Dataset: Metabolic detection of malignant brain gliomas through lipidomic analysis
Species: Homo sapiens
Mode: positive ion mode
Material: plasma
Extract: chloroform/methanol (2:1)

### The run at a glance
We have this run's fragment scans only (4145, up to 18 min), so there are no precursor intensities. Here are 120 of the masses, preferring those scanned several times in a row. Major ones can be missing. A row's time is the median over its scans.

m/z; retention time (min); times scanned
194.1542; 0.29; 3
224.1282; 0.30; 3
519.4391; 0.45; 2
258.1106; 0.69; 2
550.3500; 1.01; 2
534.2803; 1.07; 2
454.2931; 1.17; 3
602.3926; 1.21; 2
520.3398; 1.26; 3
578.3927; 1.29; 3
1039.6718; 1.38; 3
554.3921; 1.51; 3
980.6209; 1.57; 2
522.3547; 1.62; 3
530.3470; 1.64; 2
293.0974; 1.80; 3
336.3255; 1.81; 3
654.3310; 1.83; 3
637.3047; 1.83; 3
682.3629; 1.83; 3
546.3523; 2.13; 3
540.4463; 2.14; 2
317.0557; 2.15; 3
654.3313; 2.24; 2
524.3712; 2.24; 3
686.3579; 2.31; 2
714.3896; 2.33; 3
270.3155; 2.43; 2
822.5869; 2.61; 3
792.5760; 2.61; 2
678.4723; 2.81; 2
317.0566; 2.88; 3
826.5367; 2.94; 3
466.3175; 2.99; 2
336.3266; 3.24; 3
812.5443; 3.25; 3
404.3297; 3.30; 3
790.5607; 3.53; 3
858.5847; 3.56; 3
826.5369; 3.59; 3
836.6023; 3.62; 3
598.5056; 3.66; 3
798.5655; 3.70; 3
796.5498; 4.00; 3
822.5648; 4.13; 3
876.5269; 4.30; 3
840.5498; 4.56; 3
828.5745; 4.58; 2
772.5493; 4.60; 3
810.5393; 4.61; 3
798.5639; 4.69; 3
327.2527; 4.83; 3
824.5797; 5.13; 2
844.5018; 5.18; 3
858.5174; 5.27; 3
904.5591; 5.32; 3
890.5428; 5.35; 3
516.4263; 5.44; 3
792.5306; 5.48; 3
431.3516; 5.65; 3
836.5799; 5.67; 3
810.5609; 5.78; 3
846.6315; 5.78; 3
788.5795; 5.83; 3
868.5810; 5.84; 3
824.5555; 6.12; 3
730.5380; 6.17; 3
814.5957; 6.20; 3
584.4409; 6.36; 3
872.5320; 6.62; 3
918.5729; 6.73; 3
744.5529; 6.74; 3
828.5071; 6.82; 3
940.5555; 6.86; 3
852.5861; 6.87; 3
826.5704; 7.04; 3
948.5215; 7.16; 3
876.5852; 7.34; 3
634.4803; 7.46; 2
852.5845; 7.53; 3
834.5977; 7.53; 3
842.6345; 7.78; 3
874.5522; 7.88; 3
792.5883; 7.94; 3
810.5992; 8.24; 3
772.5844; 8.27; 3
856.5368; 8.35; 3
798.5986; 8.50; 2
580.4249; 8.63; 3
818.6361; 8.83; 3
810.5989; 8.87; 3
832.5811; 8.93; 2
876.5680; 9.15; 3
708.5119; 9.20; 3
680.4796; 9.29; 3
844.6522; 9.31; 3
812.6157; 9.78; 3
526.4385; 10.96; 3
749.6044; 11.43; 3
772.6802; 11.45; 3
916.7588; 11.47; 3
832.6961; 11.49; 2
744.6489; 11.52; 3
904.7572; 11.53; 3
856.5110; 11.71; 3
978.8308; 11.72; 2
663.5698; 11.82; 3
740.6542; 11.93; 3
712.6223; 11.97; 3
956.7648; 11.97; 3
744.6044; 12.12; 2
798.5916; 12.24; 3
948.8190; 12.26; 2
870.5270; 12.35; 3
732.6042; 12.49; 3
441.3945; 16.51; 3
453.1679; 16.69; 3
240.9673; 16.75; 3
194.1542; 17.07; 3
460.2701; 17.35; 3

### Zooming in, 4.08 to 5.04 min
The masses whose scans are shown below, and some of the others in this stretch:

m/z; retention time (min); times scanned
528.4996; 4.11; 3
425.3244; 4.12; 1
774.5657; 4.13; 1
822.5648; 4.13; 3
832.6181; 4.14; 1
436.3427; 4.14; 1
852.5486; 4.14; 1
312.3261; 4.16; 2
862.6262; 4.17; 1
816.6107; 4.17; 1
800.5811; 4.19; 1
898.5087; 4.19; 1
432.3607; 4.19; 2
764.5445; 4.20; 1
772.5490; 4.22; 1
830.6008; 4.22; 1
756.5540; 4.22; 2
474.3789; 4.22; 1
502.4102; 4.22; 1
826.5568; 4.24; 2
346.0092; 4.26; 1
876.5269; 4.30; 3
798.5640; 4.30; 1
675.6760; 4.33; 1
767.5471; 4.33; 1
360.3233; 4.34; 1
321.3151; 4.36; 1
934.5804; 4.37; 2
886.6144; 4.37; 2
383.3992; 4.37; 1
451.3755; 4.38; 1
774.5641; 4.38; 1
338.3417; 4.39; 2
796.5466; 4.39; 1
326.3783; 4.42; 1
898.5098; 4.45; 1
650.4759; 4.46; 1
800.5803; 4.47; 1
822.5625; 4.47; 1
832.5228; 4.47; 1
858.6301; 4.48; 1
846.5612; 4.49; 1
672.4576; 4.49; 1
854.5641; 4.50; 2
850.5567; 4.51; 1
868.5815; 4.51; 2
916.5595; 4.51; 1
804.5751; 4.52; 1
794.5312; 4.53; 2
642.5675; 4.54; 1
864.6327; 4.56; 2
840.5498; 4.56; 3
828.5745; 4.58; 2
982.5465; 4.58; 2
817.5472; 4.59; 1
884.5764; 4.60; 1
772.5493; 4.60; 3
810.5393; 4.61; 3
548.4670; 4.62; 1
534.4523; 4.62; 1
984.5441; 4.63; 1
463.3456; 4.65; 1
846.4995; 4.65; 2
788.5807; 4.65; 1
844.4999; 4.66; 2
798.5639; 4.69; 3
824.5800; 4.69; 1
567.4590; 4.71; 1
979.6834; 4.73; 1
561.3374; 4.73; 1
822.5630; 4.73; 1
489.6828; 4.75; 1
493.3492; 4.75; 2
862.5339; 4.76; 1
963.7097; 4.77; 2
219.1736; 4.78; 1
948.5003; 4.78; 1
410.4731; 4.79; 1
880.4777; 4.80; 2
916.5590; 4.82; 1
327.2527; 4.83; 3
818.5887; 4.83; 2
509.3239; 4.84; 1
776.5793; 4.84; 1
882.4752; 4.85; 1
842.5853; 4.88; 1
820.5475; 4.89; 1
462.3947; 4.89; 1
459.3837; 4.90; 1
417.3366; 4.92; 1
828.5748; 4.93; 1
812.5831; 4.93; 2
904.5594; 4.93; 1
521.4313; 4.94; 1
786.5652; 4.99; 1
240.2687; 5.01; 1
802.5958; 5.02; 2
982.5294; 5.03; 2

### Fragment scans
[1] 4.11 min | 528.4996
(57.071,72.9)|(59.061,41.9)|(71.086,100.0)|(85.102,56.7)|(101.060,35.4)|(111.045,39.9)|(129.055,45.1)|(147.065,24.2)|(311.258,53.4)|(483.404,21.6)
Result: C32H66NO4+; most likely C32H62O4 as [M+NH4]+. No structure assigned.
Candidates for C32H62O4 [M+NH4]+, with the chance of each: bis(11-methyldodecyl) hexanedioate, CC(C)CCCCCCCCCCOC(=O)CCCCC(=O)OCCCCCCCCCCC(C)C: 0.16 | ditridecyl hexanedioate, CCCCCCCCCCCCCOC(=O)CCCCC(=O)OCCCCCCCCCCCCC: 0.12 | none of these: 0.72
Peak assignments: m/z 147.065 C6H11O4+ | m/z 129.055 C6H9O3+ | m/z 111.045 C6H7O2+ | m/z 101.060 C5H9O2+ | m/z 85.102 C6H13+ | m/z 71.086 C5H11+ | m/z 57.071 C4H9+

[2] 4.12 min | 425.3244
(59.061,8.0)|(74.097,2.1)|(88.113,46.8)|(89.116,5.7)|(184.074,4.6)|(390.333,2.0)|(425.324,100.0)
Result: Small ions: 88.113 C5H14N+, 59.061 C2H7N2+.

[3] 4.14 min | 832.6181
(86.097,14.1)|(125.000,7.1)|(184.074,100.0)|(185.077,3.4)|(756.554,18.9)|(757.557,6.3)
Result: Level 4: C49H87NO7P+.
Peak assignments: m/z 125.000 C2H6O4P+ | m/z 86.097 C5H12N+

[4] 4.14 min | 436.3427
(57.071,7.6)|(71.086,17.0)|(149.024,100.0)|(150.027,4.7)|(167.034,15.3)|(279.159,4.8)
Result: C26H46NO4+; most likely C26H42O4 as [M+NH4]+. No structure assigned.
Candidates for C26H42O4 [M+NH4]+, with the chance of each: Dinonyl phthalate, CCCCCCCCCOC(=O)c1ccccc1C(=O)OCCCCCCCCC: 0.11 | Octyl decyl phthalate, CCCCCCCCCCOC(=O)c1ccccc1C(=O)OCCCCCCCC: 0.05 | 1-O-heptyl 2-O-undecyl benzene-1,2-dicarboxylate, CCCCCCCCCCCOC(=O)c1ccccc1C(=O)OCCCCCCC: 0.04 | bis(2-ethylheptyl) benzene-1,2-dicarboxylate, CCCCCC(CC)COC(=O)c1ccccc1C(=O)OCC(CC)CCCCC: 0.03 | none of these: 0.77
Peak assignments: m/z 279.159 C16H23O4+ | m/z 167.034 C8H7O4+ | m/z 149.024 C8H5O3+ | m/z 71.086 C5H11+ | m/z 57.071 C4H9+

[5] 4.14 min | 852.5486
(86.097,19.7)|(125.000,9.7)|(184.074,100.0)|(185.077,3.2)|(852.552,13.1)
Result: PC 42:11, C50H78NO8P, [M+H]+; phosphatidylcholine by its class-specific fragments.
Peak assignments: m/z 852.552 C50H79NO8P+ precursor | m/z 125.000 C2H6O4P+ | m/z 86.097 C5H12N+

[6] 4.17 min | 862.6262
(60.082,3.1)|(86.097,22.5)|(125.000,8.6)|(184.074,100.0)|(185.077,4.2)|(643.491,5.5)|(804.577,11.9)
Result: C50H89NO8P+; most likely C50H88NO8P as [M+H]+. No structure assigned.
Peak assignments: m/z 643.491 C40H68O4P+ | m/z 125.000 C2H6O4P+ | m/z 86.097 C5H12N+

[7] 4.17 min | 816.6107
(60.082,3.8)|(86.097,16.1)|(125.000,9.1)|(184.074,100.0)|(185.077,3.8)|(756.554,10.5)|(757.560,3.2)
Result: Ion formula probably C45H87NO9P+.
Peak assignments: m/z 756.554 C42H79NO8P+ (C3H8O lost) | m/z 125.000 C2H6O4P+ | m/z 86.097 C5H12N+

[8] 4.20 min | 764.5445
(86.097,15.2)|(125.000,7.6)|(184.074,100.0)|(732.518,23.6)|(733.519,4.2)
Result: Ion formula probably C40H79NO10P+.
Peak assignments: m/z 732.518 C39H75NO9P+ (CH4O lost) | m/z 125.000 C2H6O4P+ | m/z 86.097 C5H12N+

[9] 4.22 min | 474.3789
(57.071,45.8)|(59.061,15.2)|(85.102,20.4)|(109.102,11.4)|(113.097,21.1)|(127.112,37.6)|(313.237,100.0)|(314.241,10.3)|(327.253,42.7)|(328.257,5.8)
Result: C26H52NO6+; most likely C26H48O6 as [M+NH4]+. No structure assigned.
Peak assignments: m/z 327.253 C19H35O4+ | m/z 313.237 C18H33O4+ | m/z 127.112 C8H15O+ | m/z 113.097 C7H13O+ | m/z 109.102 C8H13+ | m/z 85.102 C6H13+ | m/z 57.071 C4H9+

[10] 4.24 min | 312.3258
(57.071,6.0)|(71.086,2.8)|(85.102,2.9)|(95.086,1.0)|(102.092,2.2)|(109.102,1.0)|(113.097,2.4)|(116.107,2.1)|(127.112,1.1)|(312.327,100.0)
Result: C20H42NO+; most likely C20H41NO as [M+H]+. No structure assigned.
Candidates for C20H41NO [M+H]+, with the chance of each: N,N-dimethyloctadecanamide, CCCCCCCCCCCCCCCCCC(=O)N(C)C: 0.26 | none of these: 0.74
Peak assignments: m/z 312.327 C20H42NO+ precursor | m/z 127.112 C8H15O+ | m/z 116.107 C6H14NO+ | m/z 113.097 C7H13O+ | m/z 109.102 C8H13+ | m/z 102.092 C5H12NO+ | m/z 95.086 C7H11+ | m/z 85.102 C6H13+ | m/z 71.086 C5H11+ | m/z 57.071 C4H9+

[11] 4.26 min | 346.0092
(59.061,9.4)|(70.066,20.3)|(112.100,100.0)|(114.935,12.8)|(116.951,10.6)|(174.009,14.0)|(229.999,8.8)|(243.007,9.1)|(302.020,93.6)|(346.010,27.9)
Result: Likely iron adduct ion: FeC10H14N2O8+.

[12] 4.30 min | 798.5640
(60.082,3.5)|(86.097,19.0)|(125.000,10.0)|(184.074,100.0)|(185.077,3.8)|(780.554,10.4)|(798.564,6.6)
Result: Lipid PC 36:4;O (C44H80NO9P, [M+H]+); chains and positions are not fixed.
Peak assignments: m/z 798.564 C44H81NO9P+ precursor | m/z 780.554 C44H79NO8P+ (H2O lost) | m/z 125.000 C2H6O4P+ | m/z 86.097 C5H12N+

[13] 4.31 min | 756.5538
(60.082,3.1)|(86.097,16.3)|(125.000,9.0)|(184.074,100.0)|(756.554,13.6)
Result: [M+H]+ of PC 34:3, C42H78NO8P (rule-based lipid annotation).
Peak assignments: m/z 756.554 C42H79NO8P+ precursor | m/z 125.000 C2H6O4P+ | m/z 86.097 C5H12N+

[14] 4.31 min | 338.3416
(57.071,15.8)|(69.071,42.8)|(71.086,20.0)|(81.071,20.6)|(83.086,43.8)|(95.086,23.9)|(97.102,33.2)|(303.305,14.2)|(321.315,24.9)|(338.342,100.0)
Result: Ion formula C22H44NO+; adduct and structure open. May be an in-source fragment.
Peak assignments: m/z 338.342 C22H44NO+ precursor | m/z 321.315 C22H41O+ (NH3 lost) | m/z 303.305 C22H39+ (H2O + NH3 lost) | m/z 97.102 C7H13+ | m/z 95.086 C7H11+ | m/z 83.086 C6H11+ | m/z 81.071 C6H9+ | m/z 71.086 C5H11+ | m/z 69.071 C5H9+ | m/z 57.071 C4H9+

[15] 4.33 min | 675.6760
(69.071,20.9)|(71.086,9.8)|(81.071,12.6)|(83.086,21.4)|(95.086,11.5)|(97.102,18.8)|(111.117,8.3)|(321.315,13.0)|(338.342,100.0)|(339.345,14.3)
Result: Ion formula C44H87N2O2+; adduct and structure open.
Peak assignments: m/z 338.342 C22H44NO+ | m/z 321.315 C22H41O+ | m/z 111.117 C8H15+ | m/z 97.102 C7H13+ | m/z 95.086 C7H11+ | m/z 83.086 C6H11+ | m/z 81.071 C6H9+ | m/z 71.086 C5H11+ | m/z 69.071 C5H9+

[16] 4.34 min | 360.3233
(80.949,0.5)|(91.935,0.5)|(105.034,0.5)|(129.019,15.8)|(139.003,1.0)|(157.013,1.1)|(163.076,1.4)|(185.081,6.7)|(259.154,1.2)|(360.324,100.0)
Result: Ion formula C22H43NNaO+; adduct and structure open. Another ion of the same compound would help confirm this.

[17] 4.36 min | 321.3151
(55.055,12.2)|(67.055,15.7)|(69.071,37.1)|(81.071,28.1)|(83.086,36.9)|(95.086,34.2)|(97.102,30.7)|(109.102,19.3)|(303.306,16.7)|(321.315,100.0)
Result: Ion formula C22H41O+; adduct and structure open. May be an in-source fragment.
Peak assignments: m/z 321.315 C22H41O+ precursor | m/z 303.306 C22H39+ (H2O lost) | m/z 109.102 C8H13+ | m/z 97.102 C7H13+ | m/z 95.086 C7H11+ | m/z 83.086 C6H11+ | m/z 81.071 C6H9+ | m/z 69.071 C5H9+ | m/z 67.055 C5H7+ | m/z 55.055 C4H7+

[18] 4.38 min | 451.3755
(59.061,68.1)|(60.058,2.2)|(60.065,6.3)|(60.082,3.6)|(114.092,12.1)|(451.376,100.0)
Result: Small ions: 60.082 C3H10N+, 59.061 C2H7N2+.

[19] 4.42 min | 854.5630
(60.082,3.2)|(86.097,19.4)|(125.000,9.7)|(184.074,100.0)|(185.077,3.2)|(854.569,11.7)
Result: Lipid PC 42:10 (C50H80NO8P, [M+H]+); chains and positions are not fixed.
Peak assignments: m/z 854.569 C50H81NO8P+ precursor | m/z 125.000 C2H6O4P+ | m/z 86.097 C5H12N+

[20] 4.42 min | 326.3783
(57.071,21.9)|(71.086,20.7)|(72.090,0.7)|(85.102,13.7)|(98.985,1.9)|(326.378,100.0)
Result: Ion formula C22H48N+; adduct and structure open.
Peak assignments: m/z 326.378 C22H48N+ precursor | m/z 85.102 C6H13+ | m/z 71.086 C5H11+ | m/z 57.071 C4H9+

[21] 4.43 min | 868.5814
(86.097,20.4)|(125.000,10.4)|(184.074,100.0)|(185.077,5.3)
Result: The ion is best explained as C51H83NO8P+.
Peak assignments: m/z 125.000 C2H6O4P+ | m/z 86.097 C5H12N+

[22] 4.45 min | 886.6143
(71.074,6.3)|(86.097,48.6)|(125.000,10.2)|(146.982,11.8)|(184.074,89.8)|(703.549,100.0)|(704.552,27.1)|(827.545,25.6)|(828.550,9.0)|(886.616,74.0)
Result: Precursor loses C3H9N to 827.545. Small ions: 86.097 C5H12N+.

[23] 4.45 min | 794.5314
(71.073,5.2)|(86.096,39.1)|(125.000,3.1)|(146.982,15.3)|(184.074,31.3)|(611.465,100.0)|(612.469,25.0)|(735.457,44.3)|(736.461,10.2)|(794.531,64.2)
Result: Lipid PC 34:3;O (C42H78NO9P, [M+Na]+); chains and positions are not fixed.
Peak assignments: m/z 794.531 C42H78NNaO9P+ precursor | m/z 735.457 C39H69NaO9P+ (C3H9N lost) | m/z 146.982 C2H5NaO4P+ | m/z 86.096 C5H12N+

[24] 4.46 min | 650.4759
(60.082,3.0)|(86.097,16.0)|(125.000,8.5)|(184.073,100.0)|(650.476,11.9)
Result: phosphatidylcholine; PC 26:0; C34H68NO8P; [M+H]+.
Peak assignments: m/z 650.476 C34H69NO8P+ precursor | m/z 125.000 C2H6O4P+ | m/z 86.097 C5H12N+

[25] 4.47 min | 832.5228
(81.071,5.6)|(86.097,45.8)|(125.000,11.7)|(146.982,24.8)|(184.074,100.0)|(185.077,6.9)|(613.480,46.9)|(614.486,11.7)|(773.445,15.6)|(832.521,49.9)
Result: Small ions: 86.097 C5H12N+, 81.071 C6H9+.

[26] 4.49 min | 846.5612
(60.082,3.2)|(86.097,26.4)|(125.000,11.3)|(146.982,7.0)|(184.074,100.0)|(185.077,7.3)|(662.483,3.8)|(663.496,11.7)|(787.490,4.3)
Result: Tentatively the lipid PC 40:7;O2 (C48H82NO10P, [M+H-H2O]+).
Peak assignments: m/z 787.490 C45H72O9P+ (C3H9N lost) | m/z 125.000 C2H6O4P+ | m/z 86.097 C5H12N+

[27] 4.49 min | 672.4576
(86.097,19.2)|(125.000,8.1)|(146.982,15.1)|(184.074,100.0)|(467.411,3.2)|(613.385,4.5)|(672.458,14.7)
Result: Appears at about the same time as scan 24, and together they fit one molecule, C34H68NO8P, as [M+H]+ there and [M+Na]+ here. So this ion is probably C34H68NNaO8P+.
Peak assignments: m/z 672.458 C34H68NNaO8P+ precursor | m/z 613.385 C31H59NaO8P+ (C3H9N lost) | m/z 146.982 C2H5NaO4P+ | m/z 86.097 C5H12N+

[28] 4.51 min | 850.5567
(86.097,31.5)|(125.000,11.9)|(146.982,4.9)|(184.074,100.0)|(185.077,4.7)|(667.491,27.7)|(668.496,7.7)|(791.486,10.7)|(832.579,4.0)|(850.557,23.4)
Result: Ion formula C45H82NNaO10P+; adduct and structure open. Likely class: Glycerophospholipids. Another ion of the same compound would help confirm this.
Peak assignments: m/z 850.557 C45H82NNaO10P+ precursor | m/z 791.486 C42H73NaO10P+ (C3H9N lost) | m/z 146.982 C2H5NaO4P+ | m/z 86.097 C5H12N+

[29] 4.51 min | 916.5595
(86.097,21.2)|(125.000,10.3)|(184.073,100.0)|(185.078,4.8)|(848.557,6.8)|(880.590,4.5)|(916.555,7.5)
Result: Ion formula probably C49H84NNaO11P+. Another ion of the same compound would help confirm this.
Peak assignments: m/z 86.097 C5H12N+

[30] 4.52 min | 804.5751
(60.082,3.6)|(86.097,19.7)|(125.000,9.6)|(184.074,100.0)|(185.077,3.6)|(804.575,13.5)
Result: Ion formula probably C43H83NO10P+.
Peak assignments: m/z 804.575 C43H83NO10P+ precursor | m/z 125.000 C2H6O4P+ | m/z 86.097 C5H12N+

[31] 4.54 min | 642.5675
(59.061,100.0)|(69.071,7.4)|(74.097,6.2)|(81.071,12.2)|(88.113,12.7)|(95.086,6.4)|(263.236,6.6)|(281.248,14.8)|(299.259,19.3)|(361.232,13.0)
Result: Small ions: 95.086 C7H11+, 88.113 C5H14N+, 81.071 C6H9+, 74.097 C4H12N+, 69.071 C5H9+, 59.061 C2H7N2+.

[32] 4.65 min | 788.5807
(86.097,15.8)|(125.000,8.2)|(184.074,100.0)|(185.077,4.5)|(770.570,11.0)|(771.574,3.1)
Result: Ion formula probably C43H83NO9P+.
Peak assignments: m/z 770.570 C43H81NO8P+ (H2O lost) | m/z 125.000 C2H6O4P+ | m/z 86.097 C5H12N+

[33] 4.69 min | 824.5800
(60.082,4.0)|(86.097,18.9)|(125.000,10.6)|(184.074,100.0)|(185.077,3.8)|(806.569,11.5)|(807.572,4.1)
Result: Lipid PC 38:5;O (C46H82NO9P, [M+H]+); chains and positions are not fixed.
Peak assignments: m/z 806.569 C46H81NO8P+ (H2O lost) | m/z 125.000 C2H6O4P+ | m/z 86.097 C5H12N+ | m/z 60.082 C3H10N+

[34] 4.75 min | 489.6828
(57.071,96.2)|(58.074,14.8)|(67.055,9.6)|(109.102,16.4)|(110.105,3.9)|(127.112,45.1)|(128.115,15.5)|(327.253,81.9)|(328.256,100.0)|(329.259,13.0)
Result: Small ions: 109.102 C8H13+, 67.055 C5H7+, 57.071 C4H9+.

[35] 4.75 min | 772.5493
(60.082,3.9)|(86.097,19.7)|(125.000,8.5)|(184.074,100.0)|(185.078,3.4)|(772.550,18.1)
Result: This mass peaks at the same time as that of scan 23, and together they fit one molecule, C42H78NO9P, as [M+Na]+ there and [M+H]+ here. Probably PC 34:3;O, C42H78NO9P, as [M+H]+.
Peak assignments: m/z 772.550 C42H79NO9P+ precursor | m/z 125.000 C2H6O4P+ | m/z 86.097 C5H12N+

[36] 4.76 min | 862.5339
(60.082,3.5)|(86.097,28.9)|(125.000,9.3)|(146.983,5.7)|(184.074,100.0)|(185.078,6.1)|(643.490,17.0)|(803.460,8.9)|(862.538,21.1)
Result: Comes out with scan 33, and together they fit one molecule, C46H82NO9P, as [M+H]+ there and [M+K]+ here. Probably PC 38:5;O, C46H82NO9P, as [M+K]+. Another ion of the same compound would help confirm this.
Peak assignments: m/z 862.538 C46H82KNO9P+ precursor | m/z 803.460 C43H73KO9P+ (C3H9N lost) | m/z 86.097 C5H12N+

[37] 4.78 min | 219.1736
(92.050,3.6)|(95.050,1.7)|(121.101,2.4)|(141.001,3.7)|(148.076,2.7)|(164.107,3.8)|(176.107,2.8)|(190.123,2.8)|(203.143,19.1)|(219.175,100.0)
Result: Ion formula probably C15H23O+.
Peak assignments: m/z 219.175 C15H23O+ precursor | m/z 203.143 C14H19O+ (CH4 lost) | m/z 121.101 C9H13+ (C6H10O lost) | m/z 95.050 C6H7O+

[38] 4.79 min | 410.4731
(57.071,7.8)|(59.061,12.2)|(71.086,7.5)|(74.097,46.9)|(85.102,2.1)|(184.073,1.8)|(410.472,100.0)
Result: Ranked ion formulas (unconfirmed): C28H60N+ 0.67. If C28H60N+: fragments: 85.102 C6H13+, 74.097 C4H12N+, 71.086 C5H11+, 57.071 C4H9+.

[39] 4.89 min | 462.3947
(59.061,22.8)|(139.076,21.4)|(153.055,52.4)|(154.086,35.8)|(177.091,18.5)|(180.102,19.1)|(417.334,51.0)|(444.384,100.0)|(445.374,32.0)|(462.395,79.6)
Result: Ion formula probably C29H52NO3+.
Peak assignments: m/z 462.395 C29H52NO3+ precursor | m/z 444.384 C29H50NO2+ (H2O lost) | m/z 180.102 C10H14NO2+ | m/z 177.091 C11H13O2+ | m/z 154.086 C8H12NO2+ | m/z 153.055 C8H9O3+ | m/z 139.076 C8H11O2+

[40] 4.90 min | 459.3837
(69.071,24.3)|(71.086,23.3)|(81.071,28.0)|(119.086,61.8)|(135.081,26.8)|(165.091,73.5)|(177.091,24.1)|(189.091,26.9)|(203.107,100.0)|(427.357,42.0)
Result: Ion formula C30H51O3+; adduct and structure open. A better scan would help confirm this.
Peak assignments: m/z 427.357 C29H47O2+ (CH4O lost) | m/z 203.107 C13H15O2+ | m/z 189.091 C12H13O2+ | m/z 177.091 C11H13O2+ | m/z 165.091 C10H13O2+ | m/z 135.081 C9H11O+ | m/z 119.086 C9H11+ | m/z 81.071 C6H9+ | m/z 71.086 C5H11+ | m/z 69.071 C5H9+

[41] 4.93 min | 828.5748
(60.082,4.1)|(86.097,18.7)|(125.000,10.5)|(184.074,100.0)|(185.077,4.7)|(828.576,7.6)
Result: Ion formula probably C45H83NO10P+.
Peak assignments: m/z 828.576 C45H83NO10P+ precursor | m/z 125.000 C2H6O4P+ | m/z 86.097 C5H12N+ | m/z 60.082 C3H10N+

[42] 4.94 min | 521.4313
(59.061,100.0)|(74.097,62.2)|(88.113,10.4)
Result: Ranked ion formulas (unconfirmed): C31H57N2O4+ 0.75. Top candidate: [M+H]+ of C31H56N2O4. If C31H57N2O4+: peaks explained: 88.113 C5H14N+, 74.097 C4H12N+, 59.061 C2H7N2+.

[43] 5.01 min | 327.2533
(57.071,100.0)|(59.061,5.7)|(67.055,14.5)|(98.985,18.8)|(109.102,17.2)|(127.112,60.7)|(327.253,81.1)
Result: Ion formula probably C19H35O4+.
Peak assignments: m/z 327.253 C19H35O4+ precursor | m/z 127.112 C8H15O+ | m/z 109.102 C8H13+ | m/z 67.055 C5H7+ | m/z 57.071 C4H9+

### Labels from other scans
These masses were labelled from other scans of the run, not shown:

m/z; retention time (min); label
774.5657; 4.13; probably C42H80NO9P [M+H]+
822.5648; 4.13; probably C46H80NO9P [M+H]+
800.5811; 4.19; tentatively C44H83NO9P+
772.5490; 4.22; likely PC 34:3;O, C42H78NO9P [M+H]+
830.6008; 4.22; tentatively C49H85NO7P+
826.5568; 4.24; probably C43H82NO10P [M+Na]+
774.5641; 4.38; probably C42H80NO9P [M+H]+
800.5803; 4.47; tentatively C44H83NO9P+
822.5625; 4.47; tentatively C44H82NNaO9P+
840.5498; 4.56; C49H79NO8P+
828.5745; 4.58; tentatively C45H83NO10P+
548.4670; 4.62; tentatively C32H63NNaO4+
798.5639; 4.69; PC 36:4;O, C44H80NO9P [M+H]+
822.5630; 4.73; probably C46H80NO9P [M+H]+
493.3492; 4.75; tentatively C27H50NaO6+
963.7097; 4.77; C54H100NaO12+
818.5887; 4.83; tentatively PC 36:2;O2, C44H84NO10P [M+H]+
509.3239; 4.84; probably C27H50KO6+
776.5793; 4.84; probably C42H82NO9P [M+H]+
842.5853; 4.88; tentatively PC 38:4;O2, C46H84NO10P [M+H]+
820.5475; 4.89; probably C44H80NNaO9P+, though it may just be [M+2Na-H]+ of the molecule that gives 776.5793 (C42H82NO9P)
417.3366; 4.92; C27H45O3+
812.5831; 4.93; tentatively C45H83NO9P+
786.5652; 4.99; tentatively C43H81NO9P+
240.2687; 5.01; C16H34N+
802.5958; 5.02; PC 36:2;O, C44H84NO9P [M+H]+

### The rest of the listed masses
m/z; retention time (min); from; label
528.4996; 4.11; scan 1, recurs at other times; probably C32H62O4 [M+NH4]+ (perhaps background, or a peak's tail)
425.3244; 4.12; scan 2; unknown
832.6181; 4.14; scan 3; C49H87NO7P+
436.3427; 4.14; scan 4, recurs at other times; probably C26H42O4 [M+NH4]+ (perhaps background, or a peak's tail)
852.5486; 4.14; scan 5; PC 42:11, C50H78NO8P [M+H]+
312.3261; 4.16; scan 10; probably C20H41NO [M+H]+
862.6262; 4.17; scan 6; probably C50H88NO8P [M+H]+
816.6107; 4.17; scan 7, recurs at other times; tentatively C45H87NO9P+ (perhaps background, or a peak's tail)
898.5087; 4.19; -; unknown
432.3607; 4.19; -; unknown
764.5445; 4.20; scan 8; tentatively C40H79NO10P+
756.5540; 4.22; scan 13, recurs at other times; PC 34:3, C42H78NO8P [M+H]+ (perhaps background, or a peak's tail)
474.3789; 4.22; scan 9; probably C26H48O6 [M+NH4]+
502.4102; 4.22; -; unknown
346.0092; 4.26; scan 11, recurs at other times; probably an iron adduct ion (perhaps background, or a peak's tail)
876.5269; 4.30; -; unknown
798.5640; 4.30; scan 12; PC 36:4;O, C44H80NO9P [M+H]+
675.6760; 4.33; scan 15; C44H87N2O2+
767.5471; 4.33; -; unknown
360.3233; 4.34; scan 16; probably C22H43NNaO+
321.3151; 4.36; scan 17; C22H41O+
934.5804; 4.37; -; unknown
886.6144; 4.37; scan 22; unknown
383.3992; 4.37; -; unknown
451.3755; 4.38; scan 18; unknown
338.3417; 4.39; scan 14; C22H44NO+
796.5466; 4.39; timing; probably [M+Na]+ of the molecule that gives 774.5641 (C42H80NO9P)
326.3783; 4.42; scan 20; C22H48N+
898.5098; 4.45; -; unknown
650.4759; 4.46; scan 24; PC 26:0, C34H68NO8P [M+H]+
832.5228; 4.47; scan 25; unknown
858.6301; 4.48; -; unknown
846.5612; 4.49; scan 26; tentatively PC 40:7;O2, C48H82NO10P [M+H-H2O]+
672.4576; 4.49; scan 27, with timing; probably [M+Na]+ of the molecule that gives 650.4759 (PC 26:0)
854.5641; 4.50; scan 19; PC 42:10, C50H80NO8P [M+H]+
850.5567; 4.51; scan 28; probably C45H82NNaO10P+
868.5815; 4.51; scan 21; C51H83NO8P+
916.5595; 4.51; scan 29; tentatively C49H84NNaO11P+
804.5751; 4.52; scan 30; tentatively C43H83NO10P+
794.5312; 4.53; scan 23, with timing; probably [M+Na]+ of the molecule that gives 772.5493 (likely PC 34:3;O)
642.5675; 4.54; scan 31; unknown
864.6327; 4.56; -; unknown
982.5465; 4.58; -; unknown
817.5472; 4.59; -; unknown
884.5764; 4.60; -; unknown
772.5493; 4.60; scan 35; likely PC 34:3;O, C42H78NO9P [M+H]+
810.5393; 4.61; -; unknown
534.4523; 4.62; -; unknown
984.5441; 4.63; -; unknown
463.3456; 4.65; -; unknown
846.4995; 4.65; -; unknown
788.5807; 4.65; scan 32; tentatively C43H83NO9P+
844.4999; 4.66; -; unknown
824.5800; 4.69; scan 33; PC 38:5;O, C46H82NO9P [M+H]+
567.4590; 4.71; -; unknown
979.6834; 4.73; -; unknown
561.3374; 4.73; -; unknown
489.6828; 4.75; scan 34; unknown
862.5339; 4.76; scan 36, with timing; probably [M+K]+ of the molecule that gives 824.5800 (PC 38:5;O)
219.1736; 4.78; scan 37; tentatively C15H23O+
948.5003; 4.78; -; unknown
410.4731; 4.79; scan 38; unknown
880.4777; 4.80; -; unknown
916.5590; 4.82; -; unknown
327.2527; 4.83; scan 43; tentatively C19H35O4+
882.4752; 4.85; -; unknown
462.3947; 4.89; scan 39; tentatively C29H52NO3+
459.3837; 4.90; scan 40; probably C30H51O3+
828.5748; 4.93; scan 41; tentatively C45H83NO10P+
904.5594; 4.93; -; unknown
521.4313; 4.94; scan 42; unknown
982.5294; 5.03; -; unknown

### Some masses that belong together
- At 4.38 min, 2 masses probably come from one molecule, C42H80NO9P: 774.5641 [M+H]+ and 796.5466 [M+Na]+.
- At 4.46 min, 2 masses probably come from one molecule, PC 26:0 (C34H68NO8P): 650.4759 [M+H]+ and 672.4576 [M+Na]+.
- At 4.60 min, 2 masses probably come from one molecule, likely PC 34:3;O (C42H78NO9P): 772.5493 [M+H]+ and 794.5312 [M+Na]+.
- At 4.69 min, 2 masses probably come from one molecule, PC 38:5;O (C46H82NO9P): 824.5800 [M+H]+ and 862.5339 [M+K]+.